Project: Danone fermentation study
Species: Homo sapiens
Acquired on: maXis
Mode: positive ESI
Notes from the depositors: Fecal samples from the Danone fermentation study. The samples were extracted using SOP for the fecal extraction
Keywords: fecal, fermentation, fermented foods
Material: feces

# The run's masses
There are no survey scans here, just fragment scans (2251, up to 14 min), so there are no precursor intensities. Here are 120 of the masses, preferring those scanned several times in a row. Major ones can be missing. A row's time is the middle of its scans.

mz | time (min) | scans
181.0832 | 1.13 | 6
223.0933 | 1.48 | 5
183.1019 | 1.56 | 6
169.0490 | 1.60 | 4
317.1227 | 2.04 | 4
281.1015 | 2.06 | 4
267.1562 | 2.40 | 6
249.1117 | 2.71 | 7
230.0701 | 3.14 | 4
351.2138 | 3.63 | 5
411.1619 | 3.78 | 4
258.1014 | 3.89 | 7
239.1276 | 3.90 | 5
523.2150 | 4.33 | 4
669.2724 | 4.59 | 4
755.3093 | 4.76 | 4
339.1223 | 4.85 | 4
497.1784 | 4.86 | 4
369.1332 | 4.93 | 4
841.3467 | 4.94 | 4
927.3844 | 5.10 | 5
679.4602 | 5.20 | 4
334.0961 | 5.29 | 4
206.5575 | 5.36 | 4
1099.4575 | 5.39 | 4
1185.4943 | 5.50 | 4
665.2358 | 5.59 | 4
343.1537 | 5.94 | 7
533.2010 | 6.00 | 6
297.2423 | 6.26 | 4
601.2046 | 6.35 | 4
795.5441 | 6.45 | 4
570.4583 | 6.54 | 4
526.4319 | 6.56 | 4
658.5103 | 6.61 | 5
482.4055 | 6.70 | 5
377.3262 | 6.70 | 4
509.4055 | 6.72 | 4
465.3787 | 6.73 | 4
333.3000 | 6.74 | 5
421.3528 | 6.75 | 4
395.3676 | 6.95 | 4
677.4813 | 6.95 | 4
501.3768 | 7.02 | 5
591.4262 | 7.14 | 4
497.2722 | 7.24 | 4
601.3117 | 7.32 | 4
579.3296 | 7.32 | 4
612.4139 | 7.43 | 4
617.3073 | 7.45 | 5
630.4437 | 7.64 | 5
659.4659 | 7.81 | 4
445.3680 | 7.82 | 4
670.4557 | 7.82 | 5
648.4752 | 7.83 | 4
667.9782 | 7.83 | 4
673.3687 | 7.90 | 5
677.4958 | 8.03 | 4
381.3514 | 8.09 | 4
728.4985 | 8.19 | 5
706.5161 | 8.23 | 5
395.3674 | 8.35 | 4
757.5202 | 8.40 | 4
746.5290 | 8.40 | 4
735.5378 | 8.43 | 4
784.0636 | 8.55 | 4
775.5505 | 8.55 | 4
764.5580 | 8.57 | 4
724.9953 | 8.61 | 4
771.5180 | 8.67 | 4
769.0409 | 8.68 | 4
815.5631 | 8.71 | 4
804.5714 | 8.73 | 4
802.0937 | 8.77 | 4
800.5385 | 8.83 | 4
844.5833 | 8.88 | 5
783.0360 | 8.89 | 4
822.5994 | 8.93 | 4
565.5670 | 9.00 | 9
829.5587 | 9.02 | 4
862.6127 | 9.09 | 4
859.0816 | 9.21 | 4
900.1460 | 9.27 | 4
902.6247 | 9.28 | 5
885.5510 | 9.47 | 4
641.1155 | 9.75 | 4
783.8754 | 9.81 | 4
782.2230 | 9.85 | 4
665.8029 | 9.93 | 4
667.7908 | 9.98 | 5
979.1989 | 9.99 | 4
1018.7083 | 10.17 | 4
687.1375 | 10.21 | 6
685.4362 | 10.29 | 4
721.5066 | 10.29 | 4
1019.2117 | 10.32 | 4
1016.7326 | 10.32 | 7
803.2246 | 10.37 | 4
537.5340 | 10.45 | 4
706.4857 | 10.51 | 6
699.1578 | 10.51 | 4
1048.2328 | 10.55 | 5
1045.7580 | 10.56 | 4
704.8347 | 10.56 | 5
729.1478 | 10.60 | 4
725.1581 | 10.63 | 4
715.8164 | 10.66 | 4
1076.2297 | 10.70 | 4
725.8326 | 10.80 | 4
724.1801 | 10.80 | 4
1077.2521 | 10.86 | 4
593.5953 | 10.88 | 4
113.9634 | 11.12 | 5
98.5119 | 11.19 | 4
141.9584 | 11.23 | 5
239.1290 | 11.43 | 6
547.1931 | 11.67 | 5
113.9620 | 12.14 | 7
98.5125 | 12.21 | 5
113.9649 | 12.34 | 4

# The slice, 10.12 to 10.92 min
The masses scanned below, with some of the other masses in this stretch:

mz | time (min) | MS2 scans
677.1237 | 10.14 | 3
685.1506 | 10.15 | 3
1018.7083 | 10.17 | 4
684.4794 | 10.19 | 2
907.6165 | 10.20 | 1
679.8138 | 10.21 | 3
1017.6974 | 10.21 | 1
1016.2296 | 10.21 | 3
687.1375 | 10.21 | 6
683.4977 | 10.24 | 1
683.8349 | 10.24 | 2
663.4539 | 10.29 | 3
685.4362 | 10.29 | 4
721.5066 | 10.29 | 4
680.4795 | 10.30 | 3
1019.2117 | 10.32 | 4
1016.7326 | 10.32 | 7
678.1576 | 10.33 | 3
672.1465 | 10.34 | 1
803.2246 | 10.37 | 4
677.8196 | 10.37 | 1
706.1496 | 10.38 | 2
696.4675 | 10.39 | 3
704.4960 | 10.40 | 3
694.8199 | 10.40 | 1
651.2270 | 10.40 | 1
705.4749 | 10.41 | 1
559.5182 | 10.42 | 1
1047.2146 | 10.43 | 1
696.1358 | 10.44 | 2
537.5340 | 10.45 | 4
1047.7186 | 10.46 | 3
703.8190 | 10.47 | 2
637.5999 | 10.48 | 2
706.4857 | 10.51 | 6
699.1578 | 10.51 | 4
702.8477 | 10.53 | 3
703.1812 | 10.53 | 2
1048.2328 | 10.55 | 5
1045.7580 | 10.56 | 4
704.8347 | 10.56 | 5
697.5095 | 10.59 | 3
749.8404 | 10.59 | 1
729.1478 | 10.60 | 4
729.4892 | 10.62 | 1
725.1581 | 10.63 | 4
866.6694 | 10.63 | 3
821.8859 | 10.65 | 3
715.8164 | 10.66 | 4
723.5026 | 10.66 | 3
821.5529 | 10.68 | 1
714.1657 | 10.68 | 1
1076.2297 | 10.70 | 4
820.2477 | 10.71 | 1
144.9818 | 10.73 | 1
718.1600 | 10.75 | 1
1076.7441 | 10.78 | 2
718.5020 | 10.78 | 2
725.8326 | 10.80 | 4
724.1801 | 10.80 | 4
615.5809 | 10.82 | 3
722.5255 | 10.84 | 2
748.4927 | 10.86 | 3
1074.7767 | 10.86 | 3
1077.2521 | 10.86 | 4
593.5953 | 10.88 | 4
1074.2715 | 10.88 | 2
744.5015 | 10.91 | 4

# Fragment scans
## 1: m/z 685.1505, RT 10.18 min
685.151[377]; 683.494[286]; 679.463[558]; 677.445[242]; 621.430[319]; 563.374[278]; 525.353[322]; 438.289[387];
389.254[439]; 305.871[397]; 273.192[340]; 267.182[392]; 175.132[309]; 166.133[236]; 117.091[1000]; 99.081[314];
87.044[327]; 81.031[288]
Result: Fragments with one fitting formula: 99.081 C6H11O+, 87.044 C4H7O2+. No formula scored well. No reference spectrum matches.

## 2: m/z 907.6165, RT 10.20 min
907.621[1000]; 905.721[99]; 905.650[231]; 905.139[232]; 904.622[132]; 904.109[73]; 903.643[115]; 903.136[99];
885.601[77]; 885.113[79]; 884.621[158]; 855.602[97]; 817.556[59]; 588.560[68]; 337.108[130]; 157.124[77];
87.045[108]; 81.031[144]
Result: Fragments with one fitting formula: 87.045 C4H7O2+. No formula scored well. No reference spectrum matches.

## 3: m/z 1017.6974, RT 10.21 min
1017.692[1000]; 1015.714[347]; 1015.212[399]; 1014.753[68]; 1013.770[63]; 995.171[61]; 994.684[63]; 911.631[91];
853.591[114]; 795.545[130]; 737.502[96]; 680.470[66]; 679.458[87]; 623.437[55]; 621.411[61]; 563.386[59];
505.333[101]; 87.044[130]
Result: Fragments with one fitting formula: 87.044 C4H7O2+. No formula scored well. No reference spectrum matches.

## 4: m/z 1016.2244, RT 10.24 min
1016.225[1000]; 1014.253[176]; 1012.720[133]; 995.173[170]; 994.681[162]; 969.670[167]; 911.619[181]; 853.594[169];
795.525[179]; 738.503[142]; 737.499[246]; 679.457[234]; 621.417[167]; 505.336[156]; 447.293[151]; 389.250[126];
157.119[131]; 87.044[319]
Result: Fragments with one fitting formula: 87.044 C4H7O2+. No formula scored well. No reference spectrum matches.

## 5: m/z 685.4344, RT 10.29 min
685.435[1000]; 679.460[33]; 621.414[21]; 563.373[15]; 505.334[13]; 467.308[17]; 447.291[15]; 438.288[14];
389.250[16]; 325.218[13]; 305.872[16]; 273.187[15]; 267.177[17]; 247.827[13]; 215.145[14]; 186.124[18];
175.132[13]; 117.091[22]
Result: Tentative composition C42H63NaO4P+. This ion alone may not settle the call.

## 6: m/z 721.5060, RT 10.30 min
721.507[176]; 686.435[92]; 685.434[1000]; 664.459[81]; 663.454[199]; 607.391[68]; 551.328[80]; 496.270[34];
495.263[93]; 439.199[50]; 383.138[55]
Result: Tentative composition C44H70N2O4P+. This ion alone may not settle the call. Much of the strong signal is not assigned to this ion.

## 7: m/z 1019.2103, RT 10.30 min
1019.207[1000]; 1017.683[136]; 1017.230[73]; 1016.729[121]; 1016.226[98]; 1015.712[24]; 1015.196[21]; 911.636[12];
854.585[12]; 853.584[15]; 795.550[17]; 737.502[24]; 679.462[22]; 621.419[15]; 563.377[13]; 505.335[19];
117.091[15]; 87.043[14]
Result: Fragments with one fitting formula: 117.091 C6H13O2+, 87.043 C4H7O2+. No formula scored well. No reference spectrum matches.

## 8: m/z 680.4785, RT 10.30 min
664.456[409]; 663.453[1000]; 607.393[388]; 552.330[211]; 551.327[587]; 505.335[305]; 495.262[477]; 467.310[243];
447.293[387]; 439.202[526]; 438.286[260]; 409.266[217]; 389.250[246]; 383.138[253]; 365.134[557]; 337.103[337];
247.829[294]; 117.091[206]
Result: Likely Tris(2,4-di-tert-butylphenyl)phosphate, CC(C)(C)c1ccc(OP(=O)(Oc2ccc(C(C)(C)C)cc2C(C)(C)C)Oc2ccc(C(C)(C)C)cc2C(C)(C)C)c(C(C)(C)C)c1 (C42H63O4P, [M+NH4]+).

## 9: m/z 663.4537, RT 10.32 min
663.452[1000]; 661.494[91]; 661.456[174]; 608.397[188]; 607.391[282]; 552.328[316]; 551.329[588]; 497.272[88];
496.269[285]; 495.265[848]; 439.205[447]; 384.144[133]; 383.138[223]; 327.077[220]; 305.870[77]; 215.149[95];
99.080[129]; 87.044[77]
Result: Appears at about the same time as scan 8, and together they fit one molecule, C42H63O4P, as [M+NH4]+ there and [M+H]+ here. Likely Tris(2,4-di-tert-butylphenyl)phosphate, CC(C)(C)c1ccc(OP(=O)(Oc2ccc(C(C)(C)C)cc2C(C)(C)C)Oc2ccc(C(C)(C)C)cc2C(C)(C)C)c(C(C)(C)C)c1 (C42H63O4P, [M+H]+). Estimated probability 0.80. Class: Organic phosphoric acids and derivatives.
Chance of each structure for C42H63O4P [M+H]+: 0.80 Tris(2,4-di-tert-butylphenyl)phosphate, CC(C)(C)c1ccc(OP(=O)(Oc2ccc(C(C)(C)C)cc2C(C)(C)C)Oc2ccc(C(C)(C)C)cc2C(C)(C)C)c(C(C)(C)C)c1; 0.20 not listed
Assigned peaks: 99.080 = C6H11O+; 327.077 = C18H16O4P+; 439.205 = C26H32O4P+; 495.265 = C30H40O4P+; 551.329 = C34H48O4P+; 607.391 = C38H56O4P+ (C4H8 lost); 608.397 = C38H57O4P+•; 663.452 = C42H64O4P+ precursor

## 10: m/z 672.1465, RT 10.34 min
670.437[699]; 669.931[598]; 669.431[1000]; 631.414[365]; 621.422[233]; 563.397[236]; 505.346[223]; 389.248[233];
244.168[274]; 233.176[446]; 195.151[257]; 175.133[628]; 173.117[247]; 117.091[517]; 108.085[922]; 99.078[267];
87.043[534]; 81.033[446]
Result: Fragments with one fitting formula: 173.117 C9H17O3+, 87.043 C4H7O2+. No formula scored well. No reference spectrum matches.

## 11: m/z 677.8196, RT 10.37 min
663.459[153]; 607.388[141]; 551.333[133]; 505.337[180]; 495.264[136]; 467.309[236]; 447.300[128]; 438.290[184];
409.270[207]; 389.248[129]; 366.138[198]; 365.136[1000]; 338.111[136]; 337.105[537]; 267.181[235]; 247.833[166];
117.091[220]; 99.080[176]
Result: Fragments with one fitting formula: 117.091 C6H13O2+. No formula scored well. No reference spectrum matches.

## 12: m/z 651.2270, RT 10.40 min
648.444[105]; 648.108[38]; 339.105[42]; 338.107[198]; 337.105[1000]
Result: Ranked ion formulas (unconfirmed): C31H39O15+, score 0.52. Top candidate: [M+H]+ of C31H38O15. Under C31H39O15+: assigned ions: 339.105 C16H19O8+, 337.105 C20H17O5+. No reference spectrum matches.

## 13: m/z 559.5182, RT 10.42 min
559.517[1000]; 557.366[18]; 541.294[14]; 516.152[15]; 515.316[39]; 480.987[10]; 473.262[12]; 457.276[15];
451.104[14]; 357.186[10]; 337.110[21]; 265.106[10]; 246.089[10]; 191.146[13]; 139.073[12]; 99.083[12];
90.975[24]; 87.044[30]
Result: The ion is C34H68N2NaO2+. This ion alone may not settle the call.

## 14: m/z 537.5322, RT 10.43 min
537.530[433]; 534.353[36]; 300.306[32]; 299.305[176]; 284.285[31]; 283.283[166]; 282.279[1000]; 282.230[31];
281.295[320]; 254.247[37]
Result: Tentatively N-[2-(hexadecanoylamino)ethyl]hexadecanamide, CCCCCCCCCCCCCCCC(=O)NCCNC(=O)CCCCCCCCCCCCCCC or a related isomer (C34H68N2O2, [M+H]+). Estimated probability 0.66. Class: Fatty Acyls.
Assigned peaks: 281.295 = C18H37N2+; 282.279 = C18H36NO+; 299.305 = C18H39N2O+; 537.530 = C34H69N2O2+ precursor

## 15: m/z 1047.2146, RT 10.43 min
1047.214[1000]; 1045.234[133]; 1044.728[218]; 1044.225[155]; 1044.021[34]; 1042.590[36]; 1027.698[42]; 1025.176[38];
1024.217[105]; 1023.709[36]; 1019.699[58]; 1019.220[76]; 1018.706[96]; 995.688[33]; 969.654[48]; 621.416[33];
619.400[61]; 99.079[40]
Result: Mass differences fit CO to 1019.220. No formula scored well. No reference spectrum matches.

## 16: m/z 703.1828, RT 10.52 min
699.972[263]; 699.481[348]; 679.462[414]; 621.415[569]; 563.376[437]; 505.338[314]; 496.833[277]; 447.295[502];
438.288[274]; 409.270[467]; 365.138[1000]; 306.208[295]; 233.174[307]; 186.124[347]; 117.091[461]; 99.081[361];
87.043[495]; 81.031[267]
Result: Fragments with one fitting formula: 117.091 C6H13O2+, 87.043 C4H7O2+. No formula scored well. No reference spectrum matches.

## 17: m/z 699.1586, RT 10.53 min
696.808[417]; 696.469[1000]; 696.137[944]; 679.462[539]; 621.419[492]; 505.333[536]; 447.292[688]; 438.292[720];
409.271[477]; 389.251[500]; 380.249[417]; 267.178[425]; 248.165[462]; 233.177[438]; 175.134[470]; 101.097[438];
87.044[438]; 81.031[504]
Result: Fragments with one fitting formula: 87.044 C4H7O2+. No formula scored well. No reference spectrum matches.

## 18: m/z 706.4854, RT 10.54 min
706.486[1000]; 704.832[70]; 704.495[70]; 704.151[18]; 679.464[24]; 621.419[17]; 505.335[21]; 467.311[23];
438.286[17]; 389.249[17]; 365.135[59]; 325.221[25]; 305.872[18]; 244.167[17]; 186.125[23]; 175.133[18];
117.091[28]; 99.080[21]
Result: Fragments with one fitting formula: 117.091 C6H13O2+. No formula scored well. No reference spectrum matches.

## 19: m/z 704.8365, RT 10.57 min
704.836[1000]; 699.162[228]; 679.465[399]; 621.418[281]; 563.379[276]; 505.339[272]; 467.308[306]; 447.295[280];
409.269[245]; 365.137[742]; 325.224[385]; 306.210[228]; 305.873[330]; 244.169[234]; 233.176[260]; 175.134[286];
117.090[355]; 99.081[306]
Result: Fragments with one fitting formula: 99.081 C6H11O+. No formula scored well. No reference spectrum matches.

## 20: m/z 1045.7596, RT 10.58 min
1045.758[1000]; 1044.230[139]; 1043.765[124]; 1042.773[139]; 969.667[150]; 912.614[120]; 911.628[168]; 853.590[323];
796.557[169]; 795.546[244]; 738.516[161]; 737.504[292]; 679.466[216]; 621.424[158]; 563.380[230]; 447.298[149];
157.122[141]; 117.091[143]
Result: Fragments with one fitting formula: 117.091 C6H13O2+. No formula scored well. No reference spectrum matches.

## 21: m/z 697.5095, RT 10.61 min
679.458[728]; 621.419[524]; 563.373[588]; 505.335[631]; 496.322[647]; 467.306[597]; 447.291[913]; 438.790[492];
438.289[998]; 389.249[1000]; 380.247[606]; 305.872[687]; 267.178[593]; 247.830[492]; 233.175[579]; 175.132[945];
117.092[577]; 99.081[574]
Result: Fragments with one fitting formula: 117.092 C6H13O2+, 99.081 C6H11O+. No formula scored well. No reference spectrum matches.

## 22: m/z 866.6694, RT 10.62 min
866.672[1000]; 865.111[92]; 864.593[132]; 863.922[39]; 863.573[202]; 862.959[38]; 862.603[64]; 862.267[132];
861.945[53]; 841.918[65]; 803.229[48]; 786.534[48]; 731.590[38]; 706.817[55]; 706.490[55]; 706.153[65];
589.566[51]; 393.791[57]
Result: Tentative composition C48H93NNaO10+. This ion alone may not settle the call.

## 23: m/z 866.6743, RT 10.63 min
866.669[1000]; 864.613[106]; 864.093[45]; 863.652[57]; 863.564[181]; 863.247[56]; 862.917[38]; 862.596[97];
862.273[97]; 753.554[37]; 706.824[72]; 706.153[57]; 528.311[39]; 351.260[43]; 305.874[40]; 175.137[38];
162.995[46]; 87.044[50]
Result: Tentative composition C48H93NNaO10+. This ion alone may not settle the call.

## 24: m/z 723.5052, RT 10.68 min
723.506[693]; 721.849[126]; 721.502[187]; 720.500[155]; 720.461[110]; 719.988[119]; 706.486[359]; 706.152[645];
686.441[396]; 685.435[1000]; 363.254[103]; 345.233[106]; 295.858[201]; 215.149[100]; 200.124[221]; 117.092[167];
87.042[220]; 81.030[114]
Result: Fragments with one fitting formula: 117.092 C6H13O2+. No formula scored well. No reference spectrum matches.

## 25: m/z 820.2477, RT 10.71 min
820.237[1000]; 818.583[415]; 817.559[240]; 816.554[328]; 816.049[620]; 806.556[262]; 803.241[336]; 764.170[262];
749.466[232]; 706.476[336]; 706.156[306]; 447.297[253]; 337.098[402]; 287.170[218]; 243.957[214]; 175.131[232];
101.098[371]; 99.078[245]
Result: Tentative composition C34H46NO22+. This scan alone may not settle the call.

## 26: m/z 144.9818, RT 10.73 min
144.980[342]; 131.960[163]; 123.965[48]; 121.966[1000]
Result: Likely inorganic or metal-containing ion. Estimated probability 0.80.

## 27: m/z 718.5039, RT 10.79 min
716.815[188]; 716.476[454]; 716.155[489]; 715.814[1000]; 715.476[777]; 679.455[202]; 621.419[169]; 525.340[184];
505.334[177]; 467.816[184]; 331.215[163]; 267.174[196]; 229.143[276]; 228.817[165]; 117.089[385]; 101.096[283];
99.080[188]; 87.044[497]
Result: Fragments with one fitting formula: 101.096 C6H13O+, 87.044 C4H7O2+. No formula scored well. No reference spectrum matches.

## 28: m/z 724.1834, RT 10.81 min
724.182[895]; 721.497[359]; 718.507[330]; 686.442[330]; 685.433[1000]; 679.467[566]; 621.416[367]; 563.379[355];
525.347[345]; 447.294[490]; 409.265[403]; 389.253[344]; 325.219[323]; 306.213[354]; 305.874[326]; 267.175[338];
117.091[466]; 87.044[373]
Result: Fragments with one fitting formula: 87.044 C4H7O2+. No formula scored well. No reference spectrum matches.

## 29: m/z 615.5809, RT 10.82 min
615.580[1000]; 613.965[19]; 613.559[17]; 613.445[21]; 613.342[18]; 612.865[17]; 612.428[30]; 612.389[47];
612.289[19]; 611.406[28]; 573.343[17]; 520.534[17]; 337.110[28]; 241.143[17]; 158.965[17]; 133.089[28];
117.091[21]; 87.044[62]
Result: Tentative composition C38H76N2NaO2+. This ion alone may not settle the call.

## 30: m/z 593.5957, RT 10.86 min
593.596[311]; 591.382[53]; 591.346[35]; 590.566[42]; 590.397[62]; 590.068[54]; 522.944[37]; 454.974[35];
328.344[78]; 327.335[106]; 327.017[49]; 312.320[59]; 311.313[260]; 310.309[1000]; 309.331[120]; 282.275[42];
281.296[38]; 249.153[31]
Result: Tentative composition C38H77N2O2+. This scan alone may not settle the call. Estimated probability 0.81.
Chance of each structure for C38H76N2O2 [M+H]+: 0.28 CCCCCCCCCCCCCCCCCC(=O)NCCNC(=O)CCCCCCCCCCCCCCCCC; 0.08 CC(C)CCCCCCCCCCCCCCC(=O)NCCNC(=O)CCCCCCCCCCCCCCC(C)C; 0.64 not listed
Assigned peaks: 310.309 = C20H40NO+; 593.596 = C38H77N2O2+ precursor

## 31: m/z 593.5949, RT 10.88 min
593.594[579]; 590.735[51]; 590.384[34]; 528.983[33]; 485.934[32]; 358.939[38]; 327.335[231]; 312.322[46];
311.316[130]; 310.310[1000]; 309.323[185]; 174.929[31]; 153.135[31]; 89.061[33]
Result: Tentatively CCCCCCCCCCCCCCCCCC(=O)NCCNC(=O)CCCCCCCCCCCCCCCCC or a related isomer (C38H76N2O2, [M+H]+). This scan alone may not settle the call. Estimated probability 0.62.
Assigned peaks: 310.310 = C20H40NO+; 593.594 = C38H77N2O2+ precursor

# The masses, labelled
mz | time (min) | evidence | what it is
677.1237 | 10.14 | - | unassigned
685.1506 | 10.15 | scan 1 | unassigned
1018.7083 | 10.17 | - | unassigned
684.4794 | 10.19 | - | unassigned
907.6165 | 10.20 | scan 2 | unassigned
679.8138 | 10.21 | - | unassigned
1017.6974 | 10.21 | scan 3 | unassigned
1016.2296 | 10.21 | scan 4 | unassigned
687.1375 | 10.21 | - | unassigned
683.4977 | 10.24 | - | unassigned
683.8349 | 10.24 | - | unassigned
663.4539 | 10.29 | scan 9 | likely Tris(2,4-di-tert-butylphenyl)phosphate, C42H63O4P [M+H]+, usually a lab contaminant
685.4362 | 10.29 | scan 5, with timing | probably [M+Na]+ of the molecule that gives 663.4539 (likely Tris(2,4-di-tert-butylphenyl)phosphate), usually a lab contaminant
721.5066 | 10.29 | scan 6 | tentatively C44H70N2O4P+ (the spectrum may be mixed)
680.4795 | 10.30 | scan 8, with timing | probably [M+NH4]+ of the molecule that gives 663.4539 (likely Tris(2,4-di-tert-butylphenyl)phosphate), usually a lab contaminant
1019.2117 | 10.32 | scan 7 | unassigned
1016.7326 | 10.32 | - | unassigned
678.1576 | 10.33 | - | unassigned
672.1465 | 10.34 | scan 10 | unassigned
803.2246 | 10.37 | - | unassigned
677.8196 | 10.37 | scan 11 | unassigned
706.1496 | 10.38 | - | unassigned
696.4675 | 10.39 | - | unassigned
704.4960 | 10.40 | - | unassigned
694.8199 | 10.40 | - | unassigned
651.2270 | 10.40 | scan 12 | unassigned
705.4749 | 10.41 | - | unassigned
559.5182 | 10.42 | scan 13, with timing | probably [M+Na]+ of the molecule that gives 537.5340 (tentatively N-[2-(hexadecanoylamino)ethyl]hexadecanamide or an isomer), usually a lab contaminant
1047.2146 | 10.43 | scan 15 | unassigned
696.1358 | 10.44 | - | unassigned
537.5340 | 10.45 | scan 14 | tentatively N-[2-(hexadecanoylamino)ethyl]hexadecanamide or an isomer, C34H68N2O2 [M+H]+, usually a lab contaminant
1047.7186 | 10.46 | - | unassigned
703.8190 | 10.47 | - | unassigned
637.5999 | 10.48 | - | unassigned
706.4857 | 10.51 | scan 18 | unassigned
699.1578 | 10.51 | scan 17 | unassigned
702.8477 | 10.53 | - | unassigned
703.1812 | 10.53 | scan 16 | unassigned
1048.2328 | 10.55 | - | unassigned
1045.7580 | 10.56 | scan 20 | unassigned
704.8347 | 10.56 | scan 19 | unassigned
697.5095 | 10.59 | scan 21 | unassigned
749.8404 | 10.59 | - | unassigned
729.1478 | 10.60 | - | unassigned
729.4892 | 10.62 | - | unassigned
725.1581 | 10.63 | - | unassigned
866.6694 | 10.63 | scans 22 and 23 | tentatively C48H93NNaO10+
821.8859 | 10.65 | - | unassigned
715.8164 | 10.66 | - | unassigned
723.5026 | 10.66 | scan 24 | unassigned
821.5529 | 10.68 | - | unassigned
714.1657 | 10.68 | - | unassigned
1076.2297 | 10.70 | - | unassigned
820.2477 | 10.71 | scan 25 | tentatively C34H46NO22+
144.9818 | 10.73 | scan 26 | probably an inorganic or metal-containing ion
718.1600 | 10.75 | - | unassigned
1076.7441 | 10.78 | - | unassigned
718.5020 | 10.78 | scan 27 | unassigned
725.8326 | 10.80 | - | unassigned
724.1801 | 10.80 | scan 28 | unassigned
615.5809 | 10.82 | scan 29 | tentatively C38H76N2NaO2+
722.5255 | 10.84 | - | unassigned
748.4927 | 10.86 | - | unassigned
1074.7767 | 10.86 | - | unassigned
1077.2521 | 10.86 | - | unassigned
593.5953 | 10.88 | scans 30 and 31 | tentatively CCCCCCCCCCCCCCCCCC(=O)NCCNC(=O)CCCCCCCCCCCCCCCCC or an isomer, C38H76N2O2 [M+H]+, usually a lab contaminant
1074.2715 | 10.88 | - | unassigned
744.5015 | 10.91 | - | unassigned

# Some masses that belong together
- At 10.29 min, 3 masses probably come from one molecule, likely Tris(2,4-di-tert-butylphenyl)phosphate (C42H63O4P), usually a lab contaminant: 663.4539 [M+H]+, 685.4362 [M+Na]+ and 680.4795 [M+NH4]+.
- At 10.45 min, 2 masses probably come from one molecule, tentatively N-[2-(hexadecanoylamino)ethyl]hexadecanamide or an isomer (C34H68N2O2), usually a lab contaminant: 537.5340 [M+H]+ and 559.5182 [M+Na]+.